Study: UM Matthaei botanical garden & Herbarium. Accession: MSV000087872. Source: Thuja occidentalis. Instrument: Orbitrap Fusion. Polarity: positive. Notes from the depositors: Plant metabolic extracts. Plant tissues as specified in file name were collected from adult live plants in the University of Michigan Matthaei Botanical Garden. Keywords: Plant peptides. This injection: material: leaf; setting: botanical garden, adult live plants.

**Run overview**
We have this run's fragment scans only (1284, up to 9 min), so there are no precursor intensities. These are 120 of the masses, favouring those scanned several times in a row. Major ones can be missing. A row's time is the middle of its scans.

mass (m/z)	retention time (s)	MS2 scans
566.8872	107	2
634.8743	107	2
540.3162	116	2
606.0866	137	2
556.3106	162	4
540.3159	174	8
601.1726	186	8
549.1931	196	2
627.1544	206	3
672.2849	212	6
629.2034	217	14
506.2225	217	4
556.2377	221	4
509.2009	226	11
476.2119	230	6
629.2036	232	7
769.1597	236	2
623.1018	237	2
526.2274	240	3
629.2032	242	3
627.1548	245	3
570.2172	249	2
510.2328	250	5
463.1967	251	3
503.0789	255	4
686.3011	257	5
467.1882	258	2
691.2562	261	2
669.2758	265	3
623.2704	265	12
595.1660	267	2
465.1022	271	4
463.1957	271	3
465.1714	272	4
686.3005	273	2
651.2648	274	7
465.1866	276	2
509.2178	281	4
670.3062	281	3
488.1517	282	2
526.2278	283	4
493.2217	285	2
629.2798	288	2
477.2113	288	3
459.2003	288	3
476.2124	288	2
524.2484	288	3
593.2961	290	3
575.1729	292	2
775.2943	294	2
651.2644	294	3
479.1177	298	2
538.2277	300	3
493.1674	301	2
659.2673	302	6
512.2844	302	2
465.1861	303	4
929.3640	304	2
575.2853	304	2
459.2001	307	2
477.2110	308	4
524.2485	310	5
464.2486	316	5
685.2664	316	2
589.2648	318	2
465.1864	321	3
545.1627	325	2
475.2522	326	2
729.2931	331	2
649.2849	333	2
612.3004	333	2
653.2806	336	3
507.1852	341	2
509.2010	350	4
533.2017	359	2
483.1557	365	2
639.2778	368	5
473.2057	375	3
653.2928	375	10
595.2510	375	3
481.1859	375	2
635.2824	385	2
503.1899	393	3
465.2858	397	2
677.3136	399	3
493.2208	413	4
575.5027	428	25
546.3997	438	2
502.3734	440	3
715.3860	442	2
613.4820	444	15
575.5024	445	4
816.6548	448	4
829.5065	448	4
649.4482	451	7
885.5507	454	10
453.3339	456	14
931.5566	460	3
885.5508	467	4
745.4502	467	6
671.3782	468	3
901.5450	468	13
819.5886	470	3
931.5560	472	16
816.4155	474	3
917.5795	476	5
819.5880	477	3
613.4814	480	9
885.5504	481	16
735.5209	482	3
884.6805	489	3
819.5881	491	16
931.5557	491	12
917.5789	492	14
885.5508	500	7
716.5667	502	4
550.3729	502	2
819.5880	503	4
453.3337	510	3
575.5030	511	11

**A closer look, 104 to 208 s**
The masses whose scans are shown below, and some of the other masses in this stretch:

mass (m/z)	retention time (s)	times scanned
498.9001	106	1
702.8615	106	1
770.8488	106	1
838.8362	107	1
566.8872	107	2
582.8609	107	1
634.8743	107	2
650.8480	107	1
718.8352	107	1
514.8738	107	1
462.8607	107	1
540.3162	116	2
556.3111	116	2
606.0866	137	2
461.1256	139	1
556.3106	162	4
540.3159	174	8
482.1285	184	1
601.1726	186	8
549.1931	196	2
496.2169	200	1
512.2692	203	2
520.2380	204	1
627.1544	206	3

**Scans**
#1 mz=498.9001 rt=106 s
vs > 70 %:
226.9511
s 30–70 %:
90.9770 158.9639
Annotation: Likely salt cluster ion. Estimated probability 0.96.

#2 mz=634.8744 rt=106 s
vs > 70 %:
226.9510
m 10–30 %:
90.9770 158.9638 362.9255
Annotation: Likely salt cluster ion. Estimated probability 0.80.

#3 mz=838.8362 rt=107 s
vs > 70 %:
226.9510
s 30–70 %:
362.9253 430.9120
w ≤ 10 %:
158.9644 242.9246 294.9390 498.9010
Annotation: Likely salt cluster ion. Estimated probability 0.89.

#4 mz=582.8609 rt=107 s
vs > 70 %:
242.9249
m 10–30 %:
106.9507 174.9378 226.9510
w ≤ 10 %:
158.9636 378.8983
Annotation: Likely inorganic or metal-containing ion. Estimated probability 0.80.

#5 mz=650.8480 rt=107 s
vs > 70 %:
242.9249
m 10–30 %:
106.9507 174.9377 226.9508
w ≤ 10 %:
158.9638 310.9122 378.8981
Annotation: Likely inorganic or metal-containing ion. Estimated probability 0.80.

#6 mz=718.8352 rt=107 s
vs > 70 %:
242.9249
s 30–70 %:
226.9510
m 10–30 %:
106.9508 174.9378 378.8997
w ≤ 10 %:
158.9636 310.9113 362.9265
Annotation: Likely salt cluster ion: C10H10O20Na10K+. Estimated probability 0.83.

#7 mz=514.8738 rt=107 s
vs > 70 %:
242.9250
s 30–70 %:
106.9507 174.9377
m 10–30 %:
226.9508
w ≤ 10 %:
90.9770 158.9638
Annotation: Likely inorganic or metal-containing ion. Estimated probability 0.80.

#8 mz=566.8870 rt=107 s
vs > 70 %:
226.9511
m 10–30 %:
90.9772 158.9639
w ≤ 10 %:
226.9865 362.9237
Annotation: Likely salt cluster ion. Estimated probability 0.80.

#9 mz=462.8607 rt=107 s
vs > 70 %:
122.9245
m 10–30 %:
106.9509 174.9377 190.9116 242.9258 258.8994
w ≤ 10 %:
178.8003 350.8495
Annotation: Likely inorganic or metal-containing ion. Estimated probability 0.80.

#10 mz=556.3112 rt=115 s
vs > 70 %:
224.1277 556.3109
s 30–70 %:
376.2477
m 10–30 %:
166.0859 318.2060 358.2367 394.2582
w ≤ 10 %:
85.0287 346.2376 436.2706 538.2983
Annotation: Likely formula C28H45NO10 ([M+H]+, ion C28H46NO10+). Estimated probability 0.72.
Assigned peaks:
556.3109: precursor
436.2706: C24H38NO6+
394.2582: C22H36NO5+
376.2477: C22H34NO4+
358.2367: C22H32NO3+
346.2376: C21H32NO3+
318.2060: C19H28NO3+
224.1277: C12H18NO3+
166.0859: C9H12NO2+
85.0287: C4H5O2+

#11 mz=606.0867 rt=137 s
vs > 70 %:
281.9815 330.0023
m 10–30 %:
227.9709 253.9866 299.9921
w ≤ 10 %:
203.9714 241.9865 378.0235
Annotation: Likely inorganic or metal-containing ion. Estimated probability 0.80.

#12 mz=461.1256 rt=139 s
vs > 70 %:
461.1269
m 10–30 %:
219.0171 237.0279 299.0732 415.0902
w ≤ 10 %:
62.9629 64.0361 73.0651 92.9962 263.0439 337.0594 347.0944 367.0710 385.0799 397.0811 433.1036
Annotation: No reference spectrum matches. No confident formula. Precursor loses C6H10O5 to 299.0732. By mass alone: 73.0651 C4H9O+.

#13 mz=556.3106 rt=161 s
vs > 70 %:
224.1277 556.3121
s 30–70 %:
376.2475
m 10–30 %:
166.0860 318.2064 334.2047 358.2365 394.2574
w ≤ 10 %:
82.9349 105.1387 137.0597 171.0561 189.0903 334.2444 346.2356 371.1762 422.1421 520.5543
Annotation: Likely formula C28H45NO10 ([M+H]+, ion C28H46NO10+). Estimated probability 0.70.
Assigned peaks:
556.3121: precursor
394.2574: C22H36NO5+
376.2475: C22H34NO4+
358.2365: C22H32NO3+
318.2064: C19H28NO3+
224.1277: C12H18NO3+
189.0903: C12H13O2+
166.0860: C9H12NO2+
137.0597: C8H9O2+

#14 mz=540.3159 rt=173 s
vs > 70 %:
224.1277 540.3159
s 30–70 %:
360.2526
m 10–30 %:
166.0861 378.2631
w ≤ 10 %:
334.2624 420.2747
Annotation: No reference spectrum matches. Candidate ion formulas, none certain: C28H46NO9+ 0.89. Assuming C28H46NO9+: assigned product ions: 420.2747 C24H38NO5+, 378.2631 C22H36NO4+, 360.2526 C22H34NO3+, 224.1277 C12H18NO3+, 166.0861 C9H12NO2+. Precursor loses C6H10O5 to 378.2631, C6H12O6 to 360.2526.

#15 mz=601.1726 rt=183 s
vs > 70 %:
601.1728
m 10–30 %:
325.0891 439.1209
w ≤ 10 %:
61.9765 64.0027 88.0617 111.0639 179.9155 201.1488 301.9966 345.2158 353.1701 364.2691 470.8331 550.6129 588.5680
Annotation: Tentative composition C24H34NaO16+. A better scan would help confirm this. Estimated probability 0.70.
Assigned peaks:
601.1728: precursor
439.1209: C18H24NaO11+
325.0891: C13H18NaO8+
201.1488: C11H21O3+

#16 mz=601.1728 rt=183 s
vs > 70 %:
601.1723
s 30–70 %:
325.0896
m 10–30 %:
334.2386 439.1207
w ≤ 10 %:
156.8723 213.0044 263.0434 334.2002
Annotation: Tentative composition C24H34NaO16+. A better scan would help confirm this. Estimated probability 0.70.
Assigned peaks:
601.1723: precursor
439.1207: C18H24NaO11+
325.0896: C13H18NaO8+

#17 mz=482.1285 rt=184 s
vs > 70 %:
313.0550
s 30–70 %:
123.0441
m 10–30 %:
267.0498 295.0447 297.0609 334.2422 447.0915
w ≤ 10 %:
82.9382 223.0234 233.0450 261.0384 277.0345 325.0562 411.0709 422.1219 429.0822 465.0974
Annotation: Likely formula C21H20O12 ([M+NH4]+, ion C21H24NO12+). Estimated probability 0.99. Class: Flavonoids.
Assigned peaks:
447.0915: C21H19O11+ (H2O + NH3 lost)
429.0822: C21H17O10+ (2 H2O + NH3 lost)
411.0709: C21H15O9+
325.0562: C14H13O9+
313.0550: C13H13O9+
297.0609: C13H13O8+
295.0447: C13H11O8+
277.0345: C13H9O7+
267.0498: C12H11O7+
261.0384: C13H9O6+
233.0450: C12H9O5+
223.0234: C10H7O6+
123.0441: C7H7O2+

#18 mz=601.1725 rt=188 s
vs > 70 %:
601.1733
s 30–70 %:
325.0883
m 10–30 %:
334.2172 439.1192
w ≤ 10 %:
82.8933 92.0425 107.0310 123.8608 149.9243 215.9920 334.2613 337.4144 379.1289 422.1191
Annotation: Tentative composition C24H34NaO16+. A better scan would help confirm this. Estimated probability 0.75.
Assigned peaks:
601.1733: precursor
439.1192: C18H24NaO11+
325.0883: C13H18NaO8+

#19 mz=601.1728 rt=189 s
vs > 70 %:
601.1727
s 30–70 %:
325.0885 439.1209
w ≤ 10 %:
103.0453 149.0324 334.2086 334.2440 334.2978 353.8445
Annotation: Tentative composition C24H34NaO16+. Estimated probability 0.53.
Assigned peaks:
601.1727: precursor
439.1209: C18H24NaO11+
325.0885: C13H18NaO8+

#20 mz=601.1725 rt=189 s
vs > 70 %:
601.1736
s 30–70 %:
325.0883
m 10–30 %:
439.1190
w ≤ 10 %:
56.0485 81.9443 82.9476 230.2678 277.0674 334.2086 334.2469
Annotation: Tentative composition C24H34NaO16+. A better scan would help confirm this. Estimated probability 0.69.
Assigned peaks:
601.1736: precursor
325.0883: C13H18NaO8+
277.0674: C12H14NaO6+

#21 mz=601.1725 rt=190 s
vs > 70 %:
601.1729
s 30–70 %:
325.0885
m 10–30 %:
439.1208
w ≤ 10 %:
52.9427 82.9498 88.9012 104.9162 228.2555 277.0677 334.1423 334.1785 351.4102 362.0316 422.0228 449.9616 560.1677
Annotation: Tentative composition C24H34NaO16+. A better scan would help confirm this. Estimated probability 0.69.
Assigned peaks:
601.1729: precursor
439.1208: C18H24NaO11+
334.1785: C19H26O5+•
325.0885: C13H18NaO8+
277.0677: C12H14NaO6+

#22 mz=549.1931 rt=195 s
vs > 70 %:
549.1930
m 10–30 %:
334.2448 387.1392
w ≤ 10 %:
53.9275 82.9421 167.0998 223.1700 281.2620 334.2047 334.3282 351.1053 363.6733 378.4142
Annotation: Tentative composition C25H34NaO12+. A better scan would help confirm this.

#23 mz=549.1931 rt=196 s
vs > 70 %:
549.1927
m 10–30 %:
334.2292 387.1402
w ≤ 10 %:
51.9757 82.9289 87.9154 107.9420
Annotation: Tentative composition C25H34NaO12+. A better scan would help confirm this. Estimated probability 0.66.
Assigned peaks:
549.1927: precursor
387.1402: C19H24NaO7+

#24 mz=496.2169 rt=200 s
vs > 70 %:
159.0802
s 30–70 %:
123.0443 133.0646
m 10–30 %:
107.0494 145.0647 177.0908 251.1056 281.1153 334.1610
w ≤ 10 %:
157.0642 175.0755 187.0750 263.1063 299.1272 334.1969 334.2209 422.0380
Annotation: Tentative composition C24H34NO10+. Estimated probability 0.70.
Assigned peaks:
299.1272: C18H19O4+
263.1063: C18H15O2+
251.1056: C17H15O2+
187.0750: C12H11O2+
177.0908: C11H13O2+
175.0755: C11H11O2+
159.0802: C11H11O+
157.0642: C11H9O+
145.0647: C10H9O+
133.0646: C9H9O+
123.0443: C7H7O2+
107.0494: C7H7O+

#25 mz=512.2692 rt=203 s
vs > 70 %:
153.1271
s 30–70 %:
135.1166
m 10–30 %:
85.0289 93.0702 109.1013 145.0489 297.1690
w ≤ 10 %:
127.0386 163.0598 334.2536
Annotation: Likely formula C22H38O12 ([M+NH4]+, ion C22H42NO12+). Estimated probability 0.99. Class: Prenol lipids.
Assigned peaks:
163.0598: C6H11O5+
153.1271: C10H17O+
145.0489: C6H9O4+
135.1166: C10H15+
127.0386: C6H7O3+
109.1013: C8H13+
93.0702: C7H9+
85.0289: C4H5O2+

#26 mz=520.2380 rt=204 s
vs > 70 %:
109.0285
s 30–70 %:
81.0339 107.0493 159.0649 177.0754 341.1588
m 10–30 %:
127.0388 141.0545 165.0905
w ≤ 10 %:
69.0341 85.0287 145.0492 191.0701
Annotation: Tentative composition C23H38NO12+. Estimated probability 0.61.
Candidates for C23H34O12 [M+NH4]+, with the chance of each:
CCC(=O)C(=COC1OC(COC(C)=O)C(OC(C)=O)C(OC(C)=O)C1OC(C)=O)COC(C)C 16%
CC(=O)OCC(OC(C)=O)C1OC(OC2CCCCC2)C(OC(C)=O)C(OC(C)=O)C1OC(C)=O 7%
C=C(C(C)=O)C(OC1OC(COC(C)=O)C(OC(C)=O)C(OC(C)=O)C1OC(C)=O)OC(C)(C)C 5%
something else 72%
Assigned peaks:
341.1588: C17H25O7+
191.0701: C11H11O3+
177.0754: C7H13O5+
165.0905: C10H13O2+
159.0649: C7H11O4+
145.0492: C6H9O4+
141.0545: C7H9O3+
127.0388: C6H7O3+
109.0285: C6H5O2+
107.0493: C7H7O+
85.0287: C4H5O2+
81.0339: C5H5O+
69.0341: C4H5O+

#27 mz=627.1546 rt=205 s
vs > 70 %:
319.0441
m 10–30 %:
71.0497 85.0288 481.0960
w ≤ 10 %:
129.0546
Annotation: Likely formula C27H30O17 ([M+H]+, ion C27H31O17+). Estimated probability 0.95.
Assigned peaks:
481.0960: C21H21O13+
319.0441: C15H11O8+
129.0546: C6H9O3+
85.0288: C4H5O2+
71.0497: C4H7O+

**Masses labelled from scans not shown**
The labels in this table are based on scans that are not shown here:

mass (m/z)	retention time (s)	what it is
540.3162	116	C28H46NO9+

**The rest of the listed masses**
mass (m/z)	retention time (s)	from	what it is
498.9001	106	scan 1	probably a salt cluster ion
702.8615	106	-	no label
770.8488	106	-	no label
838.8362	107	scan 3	probably a salt cluster ion
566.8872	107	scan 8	probably a salt cluster ion
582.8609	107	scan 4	probably an inorganic or metal-containing ion
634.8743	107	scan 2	probably a salt cluster ion
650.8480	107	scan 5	probably an inorganic or metal-containing ion
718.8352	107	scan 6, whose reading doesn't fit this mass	no label
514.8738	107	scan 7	probably an inorganic or metal-containing ion
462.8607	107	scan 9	probably an inorganic or metal-containing ion
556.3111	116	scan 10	probably C28H45NO10 [M+H]+
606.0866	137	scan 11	probably an inorganic or metal-containing ion
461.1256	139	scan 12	no label
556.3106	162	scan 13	probably C28H45NO10 [M+H]+
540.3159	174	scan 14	no label
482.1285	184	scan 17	probably C21H20O12 [M+NH4]+
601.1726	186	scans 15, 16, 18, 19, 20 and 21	tentatively C24H34NaO16+
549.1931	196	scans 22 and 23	tentatively C25H34NaO12+
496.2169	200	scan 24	tentatively C24H34NO10+
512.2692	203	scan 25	probably C22H38O12 [M+NH4]+
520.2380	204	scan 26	tentatively C23H38NO12+
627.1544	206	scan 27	probably C27H30O17 [M+H]+